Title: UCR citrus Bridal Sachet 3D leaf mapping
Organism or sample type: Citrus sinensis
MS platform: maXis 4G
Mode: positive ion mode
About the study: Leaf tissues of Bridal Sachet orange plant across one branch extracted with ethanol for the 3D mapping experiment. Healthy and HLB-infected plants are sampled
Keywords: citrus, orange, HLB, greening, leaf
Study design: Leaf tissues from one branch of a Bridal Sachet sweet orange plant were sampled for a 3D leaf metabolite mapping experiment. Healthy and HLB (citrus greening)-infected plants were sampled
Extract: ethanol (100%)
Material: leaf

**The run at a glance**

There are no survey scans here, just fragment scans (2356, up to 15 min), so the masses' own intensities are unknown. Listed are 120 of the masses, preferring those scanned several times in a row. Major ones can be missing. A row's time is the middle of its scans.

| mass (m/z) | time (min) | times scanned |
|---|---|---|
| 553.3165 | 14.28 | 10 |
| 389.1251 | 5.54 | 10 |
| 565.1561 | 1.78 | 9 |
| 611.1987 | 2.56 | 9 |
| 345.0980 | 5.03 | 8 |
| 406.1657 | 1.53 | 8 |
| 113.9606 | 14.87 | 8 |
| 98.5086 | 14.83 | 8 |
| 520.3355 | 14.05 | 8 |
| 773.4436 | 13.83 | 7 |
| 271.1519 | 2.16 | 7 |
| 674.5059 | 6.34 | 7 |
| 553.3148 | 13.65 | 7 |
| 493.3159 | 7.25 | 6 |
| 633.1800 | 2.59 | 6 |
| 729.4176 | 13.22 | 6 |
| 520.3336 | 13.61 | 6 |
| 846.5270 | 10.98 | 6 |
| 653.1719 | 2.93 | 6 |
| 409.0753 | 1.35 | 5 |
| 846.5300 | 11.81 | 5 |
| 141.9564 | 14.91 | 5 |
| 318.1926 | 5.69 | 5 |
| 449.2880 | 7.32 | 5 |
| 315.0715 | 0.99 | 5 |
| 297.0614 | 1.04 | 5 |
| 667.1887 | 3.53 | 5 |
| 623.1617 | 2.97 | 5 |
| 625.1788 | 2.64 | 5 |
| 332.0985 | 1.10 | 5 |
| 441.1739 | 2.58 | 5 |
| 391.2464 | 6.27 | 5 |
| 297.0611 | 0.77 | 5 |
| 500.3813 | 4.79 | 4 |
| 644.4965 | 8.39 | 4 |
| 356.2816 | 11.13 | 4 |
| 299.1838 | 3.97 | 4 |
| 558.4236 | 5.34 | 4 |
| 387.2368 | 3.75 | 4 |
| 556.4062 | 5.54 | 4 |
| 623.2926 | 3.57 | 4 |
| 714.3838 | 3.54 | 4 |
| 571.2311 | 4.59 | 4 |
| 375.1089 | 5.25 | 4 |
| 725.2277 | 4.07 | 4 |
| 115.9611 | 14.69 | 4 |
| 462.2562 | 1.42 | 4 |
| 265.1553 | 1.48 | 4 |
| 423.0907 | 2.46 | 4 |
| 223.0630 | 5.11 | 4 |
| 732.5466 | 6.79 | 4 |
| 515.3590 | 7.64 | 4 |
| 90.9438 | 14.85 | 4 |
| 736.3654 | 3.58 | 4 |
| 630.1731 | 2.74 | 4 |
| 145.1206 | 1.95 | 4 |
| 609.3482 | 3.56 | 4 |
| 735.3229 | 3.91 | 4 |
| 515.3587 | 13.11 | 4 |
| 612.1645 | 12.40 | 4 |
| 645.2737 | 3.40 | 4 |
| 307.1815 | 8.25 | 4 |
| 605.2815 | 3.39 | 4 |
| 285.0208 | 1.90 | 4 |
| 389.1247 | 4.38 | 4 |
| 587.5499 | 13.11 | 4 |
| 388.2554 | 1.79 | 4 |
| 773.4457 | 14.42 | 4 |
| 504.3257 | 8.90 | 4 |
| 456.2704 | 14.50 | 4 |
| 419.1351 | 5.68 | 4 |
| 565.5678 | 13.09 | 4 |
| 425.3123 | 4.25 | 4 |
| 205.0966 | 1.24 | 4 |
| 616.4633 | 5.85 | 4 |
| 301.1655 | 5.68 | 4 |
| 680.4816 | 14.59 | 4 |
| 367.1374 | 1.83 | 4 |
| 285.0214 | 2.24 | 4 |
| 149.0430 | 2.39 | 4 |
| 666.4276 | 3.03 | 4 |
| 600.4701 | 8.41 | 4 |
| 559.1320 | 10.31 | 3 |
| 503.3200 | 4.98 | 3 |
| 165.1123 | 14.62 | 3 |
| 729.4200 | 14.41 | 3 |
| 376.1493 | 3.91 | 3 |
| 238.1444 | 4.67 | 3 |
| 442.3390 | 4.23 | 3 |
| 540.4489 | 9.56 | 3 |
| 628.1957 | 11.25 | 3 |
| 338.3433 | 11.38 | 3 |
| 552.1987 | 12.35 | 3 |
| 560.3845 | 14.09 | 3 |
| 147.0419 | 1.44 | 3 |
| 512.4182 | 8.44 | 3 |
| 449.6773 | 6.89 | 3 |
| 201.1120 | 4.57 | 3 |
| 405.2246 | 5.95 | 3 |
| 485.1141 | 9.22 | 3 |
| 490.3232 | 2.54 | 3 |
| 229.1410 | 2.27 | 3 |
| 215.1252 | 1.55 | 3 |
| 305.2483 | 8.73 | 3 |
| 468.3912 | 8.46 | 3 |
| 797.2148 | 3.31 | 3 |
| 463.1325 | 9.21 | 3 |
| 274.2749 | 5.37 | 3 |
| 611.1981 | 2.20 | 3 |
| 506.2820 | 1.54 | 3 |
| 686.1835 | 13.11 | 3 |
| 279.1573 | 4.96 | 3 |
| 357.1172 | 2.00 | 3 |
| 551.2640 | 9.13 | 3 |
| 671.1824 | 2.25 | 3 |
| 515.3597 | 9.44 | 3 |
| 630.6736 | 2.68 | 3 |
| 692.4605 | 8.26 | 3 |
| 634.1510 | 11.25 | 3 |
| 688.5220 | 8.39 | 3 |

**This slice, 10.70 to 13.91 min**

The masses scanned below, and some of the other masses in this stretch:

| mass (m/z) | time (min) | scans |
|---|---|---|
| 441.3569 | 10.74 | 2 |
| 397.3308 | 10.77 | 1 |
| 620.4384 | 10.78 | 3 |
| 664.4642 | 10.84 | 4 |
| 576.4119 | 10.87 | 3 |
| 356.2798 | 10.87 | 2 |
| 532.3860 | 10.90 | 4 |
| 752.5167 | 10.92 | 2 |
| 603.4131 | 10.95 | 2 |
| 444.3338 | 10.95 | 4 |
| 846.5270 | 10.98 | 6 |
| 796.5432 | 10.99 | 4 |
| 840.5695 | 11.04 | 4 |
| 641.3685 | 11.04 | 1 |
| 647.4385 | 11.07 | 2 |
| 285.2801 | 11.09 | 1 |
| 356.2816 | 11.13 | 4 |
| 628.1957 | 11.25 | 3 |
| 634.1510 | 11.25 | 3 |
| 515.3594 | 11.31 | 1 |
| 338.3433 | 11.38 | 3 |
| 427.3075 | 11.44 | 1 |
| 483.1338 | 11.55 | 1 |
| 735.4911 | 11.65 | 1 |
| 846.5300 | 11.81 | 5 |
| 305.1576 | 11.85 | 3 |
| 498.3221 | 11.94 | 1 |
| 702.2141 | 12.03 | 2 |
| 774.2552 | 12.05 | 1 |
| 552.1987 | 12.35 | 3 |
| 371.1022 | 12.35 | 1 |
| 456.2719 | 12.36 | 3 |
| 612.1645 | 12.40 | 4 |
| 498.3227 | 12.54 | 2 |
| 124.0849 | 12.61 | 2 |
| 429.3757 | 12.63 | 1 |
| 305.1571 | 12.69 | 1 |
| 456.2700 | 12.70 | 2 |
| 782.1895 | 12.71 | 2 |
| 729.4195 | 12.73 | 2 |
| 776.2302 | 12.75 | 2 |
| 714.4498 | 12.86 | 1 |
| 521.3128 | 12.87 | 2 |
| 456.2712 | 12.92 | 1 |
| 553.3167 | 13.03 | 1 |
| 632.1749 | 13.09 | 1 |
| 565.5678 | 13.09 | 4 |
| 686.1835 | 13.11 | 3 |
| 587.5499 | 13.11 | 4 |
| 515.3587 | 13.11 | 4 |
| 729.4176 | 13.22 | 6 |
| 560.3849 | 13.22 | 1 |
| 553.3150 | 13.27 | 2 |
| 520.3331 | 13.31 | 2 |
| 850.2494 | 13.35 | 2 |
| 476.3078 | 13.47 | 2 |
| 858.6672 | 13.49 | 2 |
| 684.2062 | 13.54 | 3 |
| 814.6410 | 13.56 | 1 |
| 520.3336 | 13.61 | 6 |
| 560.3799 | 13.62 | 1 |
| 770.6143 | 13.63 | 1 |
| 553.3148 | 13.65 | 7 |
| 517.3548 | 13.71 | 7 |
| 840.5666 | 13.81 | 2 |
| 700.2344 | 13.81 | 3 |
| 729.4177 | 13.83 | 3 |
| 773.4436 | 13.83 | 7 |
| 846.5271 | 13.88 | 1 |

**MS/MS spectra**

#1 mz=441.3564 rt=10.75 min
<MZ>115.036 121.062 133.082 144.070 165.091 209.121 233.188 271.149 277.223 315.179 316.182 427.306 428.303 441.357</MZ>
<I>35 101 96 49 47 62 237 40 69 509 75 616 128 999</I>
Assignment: Composition C24H50NaO5+; not identified further. This ion alone may not settle the call.

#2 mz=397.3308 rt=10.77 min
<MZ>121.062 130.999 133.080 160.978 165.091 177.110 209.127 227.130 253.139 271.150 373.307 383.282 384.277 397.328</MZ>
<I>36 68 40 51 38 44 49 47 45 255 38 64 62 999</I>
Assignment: Composition C22H46NaO4+; not identified further. This ion alone may not settle the call.

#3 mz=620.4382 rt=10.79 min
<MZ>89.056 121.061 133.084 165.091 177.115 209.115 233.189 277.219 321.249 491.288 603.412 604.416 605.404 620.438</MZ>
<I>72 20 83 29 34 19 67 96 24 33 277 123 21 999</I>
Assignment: Tentatively Igepal CA, CC(C)(C)CC(C)(C)c1ccc(OCCOCCOCCOCCOCCOCCOCCOCCOCCO)cc1 (C32H58O10, [M+NH4]+). Estimated probability 0.59. Likely class: Benzene and substituted derivatives.
Assigned peaks: m/z 620.438 precursor; m/z 603.412 C32H59O10+ (NH3 lost); m/z 491.288 C24H43O10+; m/z 233.189 C16H25O+; m/z 209.115 C12H17O3+; m/z 165.091 C10H13O2+
Ranked candidates for C32H58O10 [M+NH4]+: Igepal CA, CC(C)(C)CC(C)(C)c1ccc(OCCOCCOCCOCCOCCOCCOCCOCCOCCO)cc1 0.59; CCCCCCCCc1ccc(OCCOCCOCCOCCOCCOCCOCCOCCOCCO)cc1 0.13; other 0.28

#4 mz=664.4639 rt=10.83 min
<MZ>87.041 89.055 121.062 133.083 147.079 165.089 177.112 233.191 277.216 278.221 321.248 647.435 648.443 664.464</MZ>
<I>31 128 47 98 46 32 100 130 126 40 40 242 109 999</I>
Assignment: Tentatively Oxtoxynol-10, CC(C)(C)CC(C)(C)c1ccc(OCCOCCOCCOCCOCCOCCOCCOCCOCCOCCO)cc1 (C34H62O11, [M+NH4]+). Estimated probability 0.59. Likely class: Benzene and substituted derivatives.
Assigned peaks: m/z 664.464 precursor; m/z 647.435 C34H63O11+ (NH3 lost); m/z 277.216 C18H29O2+; m/z 233.191 C16H25O+; m/z 177.112 C8H17O4+; m/z 165.089 C10H13O2+; m/z 147.079 C10H11O+
Ranked candidates for C34H62O11 [M+NH4]+: Oxtoxynol-10, CC(C)(C)CC(C)(C)c1ccc(OCCOCCOCCOCCOCCOCCOCCOCCOCCOCCO)cc1 0.59; CCCCCCCCc1ccc(OCCOCCOCCOCCOCCOCCOCCOCCOCCOCCO)cc1 0.10; CCCCCC(C)(C)c1ccc(OCCOCCOCCOCCOCCOCCOCCOCCOCCOCCO)cc1 0.04; other 0.27

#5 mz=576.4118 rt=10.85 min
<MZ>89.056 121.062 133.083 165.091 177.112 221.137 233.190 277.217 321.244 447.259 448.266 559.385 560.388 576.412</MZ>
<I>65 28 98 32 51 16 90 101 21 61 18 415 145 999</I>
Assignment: Likely Anapoe-X-114, CC(C)(C)CC(C)(C)c1ccc(OCCOCCOCCOCCOCCOCCOCCOCCO)cc1 (C30H54O9, [M+NH4]+). Estimated probability 0.74. Likely class: Benzene and substituted derivatives.
Assigned peaks: m/z 576.412 precursor; m/z 559.385 C30H55O9+ (NH3 lost); m/z 447.259 C22H39O9+ (*c1ccc(OCCOCCOCCOCCOCCOCCOCCOCCO)cc1); m/z 277.217 C18H29O2+ (*CCOCCOc1ccc(C(C)(C)CC(C)(C)C)cc1); m/z 233.190 C16H25O+ (*CCOc1ccc(C(C)(C)CC(C)(C)C)cc1); m/z 177.112 C8H17O4+ (*CCOCCOCCOCCO); m/z 165.091 C10H13O2+
Ranked candidates for C30H54O9 [M+NH4]+: Anapoe-X-114, CC(C)(C)CC(C)(C)c1ccc(OCCOCCOCCOCCOCCOCCOCCOCCO)cc1 0.74; CCCCCCCCc1ccc(OCCOCCOCCOCCOCCOCCOCCOCCO)cc1 0.04; other 0.22

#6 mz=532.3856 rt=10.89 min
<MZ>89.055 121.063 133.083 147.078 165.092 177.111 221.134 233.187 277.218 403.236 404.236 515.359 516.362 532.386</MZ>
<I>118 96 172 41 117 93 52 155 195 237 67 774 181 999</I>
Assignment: Likely CC(C)(C)CC(C)(C)c1ccc(OCCOCCOCCOCCOCCOCCOCCO)cc1 (C28H50O8, [M+NH4]+). Estimated probability 0.75.
Assigned peaks: m/z 532.386 precursor; m/z 515.359 C28H51O8+ (NH3 lost); m/z 277.218 C18H29O2+ (*CCOCCOc1ccc(C(C)(C)CC(C)(C)C)cc1); m/z 165.092 C10H13O2+; m/z 121.063 C8H9O+
Ranked candidates for C28H50O8 [M+NH4]+: CC(C)(C)CC(C)(C)c1ccc(OCCOCCOCCOCCOCCOCCOCCO)cc1 0.75; CCCCCC(C)(C)c1ccc(OCCOCCOCCOCCOCCOCCOCCO)cc1 0.04; other 0.21

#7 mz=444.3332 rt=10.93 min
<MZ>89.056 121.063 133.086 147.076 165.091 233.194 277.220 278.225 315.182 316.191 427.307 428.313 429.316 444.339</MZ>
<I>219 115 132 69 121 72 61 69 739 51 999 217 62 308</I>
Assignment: Likely CC(C)(C)CC(C)(C)c1ccc(OCCOCCOCCOCCOCCO)cc1 (C24H42O6, [M+NH4]+). Estimated probability 0.72.
Assigned peaks: m/z 427.307 C24H43O6+ (NH3 lost); m/z 315.182 C16H27O6+ (*c1ccc(OCCOCCOCCOCCOCCO)cc1); m/z 165.091 C10H13O2+; m/z 121.063 C8H9O+
Ranked candidates for C24H42O6 [M+NH4]+: CC(C)(C)CC(C)(C)c1ccc(OCCOCCOCCOCCOCCO)cc1 0.72; CCCCCC(C)(C)c1ccc(OCCOCCOCCOCCOCCO)cc1 0.05; other 0.23

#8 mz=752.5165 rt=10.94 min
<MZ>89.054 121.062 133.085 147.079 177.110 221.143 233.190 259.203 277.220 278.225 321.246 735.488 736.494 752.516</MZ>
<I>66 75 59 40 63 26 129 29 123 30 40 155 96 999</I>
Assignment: Best ion formula, uncertain: C38H74NO13+. Estimated probability 0.89.
Assigned peaks: m/z 752.516 precursor; m/z 735.488 C38H71O13+ (NH3 lost); m/z 259.203 C18H27O+; m/z 233.190 C16H25O+; m/z 147.079 C10H11O+; m/z 133.085 C6H13O3+

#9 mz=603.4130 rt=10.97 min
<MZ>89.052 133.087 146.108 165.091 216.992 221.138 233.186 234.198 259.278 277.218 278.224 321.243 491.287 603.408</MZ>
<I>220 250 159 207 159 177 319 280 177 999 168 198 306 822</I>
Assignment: Best ion formula, uncertain: C32H59O10+. A better scan would help confirm this. Estimated probability 0.86.
Assigned peaks: m/z 603.408 precursor; m/z 491.287 C24H43O10+; m/z 321.243 C20H33O3+; m/z 277.218 C18H29O2+; m/z 221.138 C10H21O5+; m/z 165.091 C10H13O2+; m/z 133.087 C6H13O3+
Ranked candidates for C32H58O10 [M+H]+: Igepal CA, CC(C)(C)CC(C)(C)c1ccc(OCCOCCOCCOCCOCCOCCOCCOCCOCCO)cc1 0.26; CCCCCCCCc1ccc(OCCOCCOCCOCCOCCOCCOCCOCCOCCO)cc1 0.08; CCCCCCCCCCc1ccc(OC(O)COCCOCCOCCOCCOCCOCCOCCO)cc1 0.05; CC(C)CCCCCc1ccc(OCCOCCOCCOCCOCCOCCOCCOCCOCCO)cc1 0.05; CCCCCCCCc1ccccc1OCCOCCOCCOCCOCCOCCOCCOCCOCCO 0.04; other 0.52

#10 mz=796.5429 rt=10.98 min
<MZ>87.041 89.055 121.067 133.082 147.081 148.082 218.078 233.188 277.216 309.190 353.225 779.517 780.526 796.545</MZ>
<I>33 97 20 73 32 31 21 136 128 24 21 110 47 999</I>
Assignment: Best ion formula, uncertain: C40H78NO14+. Estimated probability 0.57.
Assigned peaks: m/z 796.545 precursor; m/z 779.517 C40H75O14+ (NH3 lost); m/z 353.225 C27H29+; m/z 309.190 C14H29O7+; m/z 277.216 C18H29O2+; m/z 233.188 C16H25O+; m/z 147.081 C10H11O+
Ranked candidates for C40H74O14 [M+NH4]+: Triton X-100.13, CC(C)(C)CC(C)(C)c1ccc(OCCOCCOCCOCCOCCOCCOCCOCCOCCOCCOCCOCCOCCO)cc1 0.15; CCCCCCCCc1ccc(OCCOCCOCCOCCOCCOCCOCCOCCOCCOCCOCCOCCOCCO)cc1 0.09; other 0.76

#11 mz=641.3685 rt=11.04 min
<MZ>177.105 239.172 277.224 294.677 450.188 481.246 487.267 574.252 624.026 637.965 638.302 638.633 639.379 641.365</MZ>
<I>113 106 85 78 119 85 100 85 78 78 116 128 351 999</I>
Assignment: Best ion formula, uncertain: C32H58KO10+. This ion alone may not settle the call.

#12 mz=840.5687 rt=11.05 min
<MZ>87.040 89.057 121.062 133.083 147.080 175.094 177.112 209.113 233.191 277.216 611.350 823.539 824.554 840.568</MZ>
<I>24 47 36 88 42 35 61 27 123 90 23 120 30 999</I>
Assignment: Best ion formula, uncertain: C42H82NO15+. Estimated probability 0.54.
Assigned peaks: m/z 840.568 precursor; m/z 823.539 C42H79O15+ (NH3 lost); m/z 277.216 C18H29O2+; m/z 233.191 C16H25O+; m/z 177.112 C8H17O4+; m/z 147.080 C10H11O+
Ranked candidates for C42H78O15 [M+NH4]+: Triton X-100.14, CC(C)(C)CC(C)(C)c1ccc(OCCOCCOCCOCCOCCOCCOCCOCCOCCOCCOCCOCCOCCOCCO)cc1 0.10; CCCCCCCCc1ccc(OCCOCCOCCOCCOCCOCCOCCOCCOCCOCCOCCOCCOCCOCCO)cc1 0.08; other 0.82

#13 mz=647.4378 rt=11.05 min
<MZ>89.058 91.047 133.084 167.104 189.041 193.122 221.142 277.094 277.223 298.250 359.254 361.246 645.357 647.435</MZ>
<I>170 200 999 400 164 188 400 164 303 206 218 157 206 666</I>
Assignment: Best ion formula, uncertain: C34H63O11+. A better scan would help confirm this. Much of the strong signal is not assigned to this ion.

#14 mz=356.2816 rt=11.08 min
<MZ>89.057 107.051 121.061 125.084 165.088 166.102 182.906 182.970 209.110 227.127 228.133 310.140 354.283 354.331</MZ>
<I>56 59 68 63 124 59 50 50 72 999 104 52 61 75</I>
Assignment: Best ion formula, uncertain: C20H38NO4+. A better scan would help confirm this. Estimated probability 0.89.
Assigned peaks: m/z 227.127 C12H19O4+

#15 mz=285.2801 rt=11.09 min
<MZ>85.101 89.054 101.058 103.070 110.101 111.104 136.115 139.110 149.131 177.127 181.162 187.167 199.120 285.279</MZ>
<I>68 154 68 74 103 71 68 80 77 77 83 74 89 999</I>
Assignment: Composition C18H37O2+; not identified further. A better scan would help confirm this.

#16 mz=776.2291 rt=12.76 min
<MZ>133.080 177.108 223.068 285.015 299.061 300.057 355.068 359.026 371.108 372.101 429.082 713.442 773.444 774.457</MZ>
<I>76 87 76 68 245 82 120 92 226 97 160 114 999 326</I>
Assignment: Likely siloxane background ion. A better scan would help confirm this. Estimated probability 0.93.

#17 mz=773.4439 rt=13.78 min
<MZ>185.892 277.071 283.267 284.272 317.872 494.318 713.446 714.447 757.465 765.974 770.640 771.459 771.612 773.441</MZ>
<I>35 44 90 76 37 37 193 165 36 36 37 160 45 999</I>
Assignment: Composition C38H70KO13+; not identified further. This ion alone may not settle the call.

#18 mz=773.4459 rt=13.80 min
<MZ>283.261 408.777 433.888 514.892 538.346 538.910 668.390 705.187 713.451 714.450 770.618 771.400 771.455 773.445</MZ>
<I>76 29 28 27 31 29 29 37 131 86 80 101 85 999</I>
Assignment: Best ion formula, uncertain: C41H66NaO12+. A better scan would help confirm this.

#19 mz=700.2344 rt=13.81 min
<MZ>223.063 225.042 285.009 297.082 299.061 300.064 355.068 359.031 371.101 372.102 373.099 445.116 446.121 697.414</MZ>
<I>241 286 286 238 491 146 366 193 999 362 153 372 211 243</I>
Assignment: Likely siloxane background ion. A better scan would help confirm this. Estimated probability 0.93.

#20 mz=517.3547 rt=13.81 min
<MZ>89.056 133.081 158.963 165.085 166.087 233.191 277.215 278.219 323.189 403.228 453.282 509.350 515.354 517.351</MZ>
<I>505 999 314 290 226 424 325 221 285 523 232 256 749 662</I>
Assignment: Best ion formula, uncertain: C28H51O8+. What was isolated is the M+2 isotope of that ion.

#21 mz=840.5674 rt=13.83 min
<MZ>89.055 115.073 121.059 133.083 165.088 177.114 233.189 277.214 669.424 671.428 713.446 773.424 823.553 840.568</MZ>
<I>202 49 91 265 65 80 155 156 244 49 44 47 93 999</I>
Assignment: Best ion formula, uncertain: C42H82NO15+.

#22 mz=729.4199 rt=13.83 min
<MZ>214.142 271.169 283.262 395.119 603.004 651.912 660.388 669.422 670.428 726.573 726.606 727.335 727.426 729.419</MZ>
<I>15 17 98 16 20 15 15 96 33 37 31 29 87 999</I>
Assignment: Composition C36H66KO12+; not identified further. This ion alone may not settle the call.

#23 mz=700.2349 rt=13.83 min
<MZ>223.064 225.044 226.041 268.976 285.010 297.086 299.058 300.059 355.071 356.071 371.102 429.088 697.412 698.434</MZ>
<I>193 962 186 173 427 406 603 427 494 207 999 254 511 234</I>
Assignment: Likely siloxane background ion. A better scan would help confirm this. Estimated probability 0.93.

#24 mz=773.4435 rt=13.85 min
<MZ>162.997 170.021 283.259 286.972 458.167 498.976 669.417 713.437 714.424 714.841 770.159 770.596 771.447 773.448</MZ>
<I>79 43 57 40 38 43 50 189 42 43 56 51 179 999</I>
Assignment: Best ion formula, uncertain: C41H66NaO12+. A better scan would help confirm this.

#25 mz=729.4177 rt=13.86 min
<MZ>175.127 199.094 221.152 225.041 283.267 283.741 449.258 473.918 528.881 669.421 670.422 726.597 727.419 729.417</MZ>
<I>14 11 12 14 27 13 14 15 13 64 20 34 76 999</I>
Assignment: Composition C36H66KO12+; not identified further. This ion alone may not settle the call.

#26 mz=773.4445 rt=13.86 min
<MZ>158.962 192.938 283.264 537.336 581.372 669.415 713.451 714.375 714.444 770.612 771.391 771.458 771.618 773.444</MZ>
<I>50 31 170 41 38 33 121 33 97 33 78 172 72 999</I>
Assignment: Best ion formula, uncertain: C41H66NaO12+. A better scan would help confirm this.

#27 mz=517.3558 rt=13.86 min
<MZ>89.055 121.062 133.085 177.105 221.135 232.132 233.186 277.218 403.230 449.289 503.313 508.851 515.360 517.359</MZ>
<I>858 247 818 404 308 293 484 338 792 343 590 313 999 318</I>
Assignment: Best ion formula, uncertain: C28H51O8+. What was isolated is the M+2 isotope of that ion.

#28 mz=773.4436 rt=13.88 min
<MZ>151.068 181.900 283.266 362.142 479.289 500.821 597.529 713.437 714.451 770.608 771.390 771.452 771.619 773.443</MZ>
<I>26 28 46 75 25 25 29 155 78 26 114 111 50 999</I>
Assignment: Best ion formula, uncertain: C41H66NaO12+.

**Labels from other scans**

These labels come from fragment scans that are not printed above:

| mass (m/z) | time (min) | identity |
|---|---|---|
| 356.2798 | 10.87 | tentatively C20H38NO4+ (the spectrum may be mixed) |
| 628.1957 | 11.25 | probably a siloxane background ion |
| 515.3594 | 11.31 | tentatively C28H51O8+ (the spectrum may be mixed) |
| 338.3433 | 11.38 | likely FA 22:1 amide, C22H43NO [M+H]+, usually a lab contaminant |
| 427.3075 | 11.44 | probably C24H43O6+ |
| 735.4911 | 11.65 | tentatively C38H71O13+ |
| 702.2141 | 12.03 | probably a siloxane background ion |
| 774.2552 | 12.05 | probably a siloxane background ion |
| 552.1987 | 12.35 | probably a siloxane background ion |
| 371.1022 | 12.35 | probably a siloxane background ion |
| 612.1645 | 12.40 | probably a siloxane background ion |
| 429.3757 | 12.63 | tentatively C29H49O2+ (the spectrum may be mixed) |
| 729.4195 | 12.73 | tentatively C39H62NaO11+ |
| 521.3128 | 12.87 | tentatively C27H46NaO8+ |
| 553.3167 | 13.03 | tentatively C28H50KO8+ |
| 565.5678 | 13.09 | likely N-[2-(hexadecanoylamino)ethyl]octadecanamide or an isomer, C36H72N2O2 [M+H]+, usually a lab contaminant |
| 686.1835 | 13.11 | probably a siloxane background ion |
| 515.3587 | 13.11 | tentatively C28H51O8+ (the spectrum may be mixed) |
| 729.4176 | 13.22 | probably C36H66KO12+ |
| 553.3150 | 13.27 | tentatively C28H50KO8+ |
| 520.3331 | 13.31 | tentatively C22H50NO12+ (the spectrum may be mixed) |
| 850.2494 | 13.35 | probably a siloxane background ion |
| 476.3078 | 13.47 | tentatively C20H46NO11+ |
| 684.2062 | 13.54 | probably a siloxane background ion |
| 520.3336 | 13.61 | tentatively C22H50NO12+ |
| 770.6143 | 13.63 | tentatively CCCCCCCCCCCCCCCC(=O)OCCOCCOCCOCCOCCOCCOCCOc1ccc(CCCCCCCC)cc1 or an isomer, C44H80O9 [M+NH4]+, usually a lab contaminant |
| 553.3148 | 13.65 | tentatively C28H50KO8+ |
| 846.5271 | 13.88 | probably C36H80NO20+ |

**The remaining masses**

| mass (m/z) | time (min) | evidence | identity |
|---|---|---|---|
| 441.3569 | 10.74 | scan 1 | probably C24H50NaO5+ |
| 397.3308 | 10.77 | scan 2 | probably C22H46NaO4+ |
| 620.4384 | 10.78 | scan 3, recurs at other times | tentatively Igepal CA, C32H58O10 [M+NH4]+, usually a lab contaminant (perhaps background, or a peak's tail) |
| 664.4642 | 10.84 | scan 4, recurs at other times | tentatively Oxtoxynol-10, C34H62O11 [M+NH4]+, usually a lab contaminant (perhaps background, or a peak's tail) |
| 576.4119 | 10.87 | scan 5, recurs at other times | likely Anapoe-X-114, C30H54O9 [M+NH4]+, usually a lab contaminant (perhaps background, or a peak's tail) |
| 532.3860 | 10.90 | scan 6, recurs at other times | likely CC(C)(C)CC(C)(C)c1ccc(OCCOCCOCCOCCOCCOCCOCCO)cc1, C28H50O8 [M+NH4]+, usually a lab contaminant (perhaps background, or a peak's tail) |
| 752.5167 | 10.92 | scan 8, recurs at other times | tentatively C38H74NO13+ (perhaps background, or a peak's tail) |
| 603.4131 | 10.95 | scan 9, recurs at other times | tentatively C32H59O10+ (perhaps background, or a peak's tail) |
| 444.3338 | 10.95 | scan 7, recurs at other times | likely CC(C)(C)CC(C)(C)c1ccc(OCCOCCOCCOCCOCCO)cc1, C24H42O6 [M+NH4]+, usually a lab contaminant (perhaps background, or a peak's tail) |
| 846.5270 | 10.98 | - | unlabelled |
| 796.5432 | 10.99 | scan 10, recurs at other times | tentatively C40H78NO14+ (perhaps background, or a peak's tail) |
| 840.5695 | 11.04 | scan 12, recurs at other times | tentatively C42H82NO15+ (perhaps background, or a peak's tail) |
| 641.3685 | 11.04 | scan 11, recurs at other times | tentatively C32H58KO10+ (perhaps background, or a peak's tail) |
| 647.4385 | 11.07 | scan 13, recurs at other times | tentatively C34H63O11+ (the spectrum may be mixed) (perhaps background, or a peak's tail) |
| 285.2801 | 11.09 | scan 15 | probably C18H37O2+ |
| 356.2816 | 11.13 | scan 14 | tentatively C20H38NO4+ |
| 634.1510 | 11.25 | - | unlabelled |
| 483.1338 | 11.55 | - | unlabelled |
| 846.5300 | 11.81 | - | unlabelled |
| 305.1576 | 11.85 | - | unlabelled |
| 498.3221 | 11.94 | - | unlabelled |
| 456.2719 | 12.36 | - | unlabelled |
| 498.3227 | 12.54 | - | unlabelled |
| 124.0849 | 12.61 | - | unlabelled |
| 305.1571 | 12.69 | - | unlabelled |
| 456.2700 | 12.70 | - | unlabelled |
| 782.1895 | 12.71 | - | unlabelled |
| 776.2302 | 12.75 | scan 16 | probably a siloxane background ion |
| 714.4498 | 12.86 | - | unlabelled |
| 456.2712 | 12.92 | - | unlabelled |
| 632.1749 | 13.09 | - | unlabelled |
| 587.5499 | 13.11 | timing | probably [M+Na]+ of the molecule that gives 565.5678 (likely N-[2-(hexadecanoylamino)ethyl]octadecanamide or an isomer), usually a lab contaminant |
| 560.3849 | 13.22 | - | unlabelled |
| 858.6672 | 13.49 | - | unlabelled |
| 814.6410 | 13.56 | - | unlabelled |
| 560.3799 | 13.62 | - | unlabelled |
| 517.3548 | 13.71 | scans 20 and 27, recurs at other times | perhaps an isotope peak of C28H51O8+ (perhaps background, or a peak's tail) |
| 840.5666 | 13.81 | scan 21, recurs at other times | tentatively C42H82NO15+ (perhaps background, or a peak's tail) |
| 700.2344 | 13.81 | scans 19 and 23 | probably a siloxane background ion |
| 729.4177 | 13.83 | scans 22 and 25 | probably C36H66KO12+ |
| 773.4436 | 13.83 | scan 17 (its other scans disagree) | probably C38H70KO13+ |

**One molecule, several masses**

- At 13.09 min, 2 masses probably come from one molecule, likely N-[2-(hexadecanoylamino)ethyl]octadecanamide or an isomer (C36H72N2O2), usually a lab contaminant: 565.5678 [M+H]+ and 587.5499 [M+Na]+.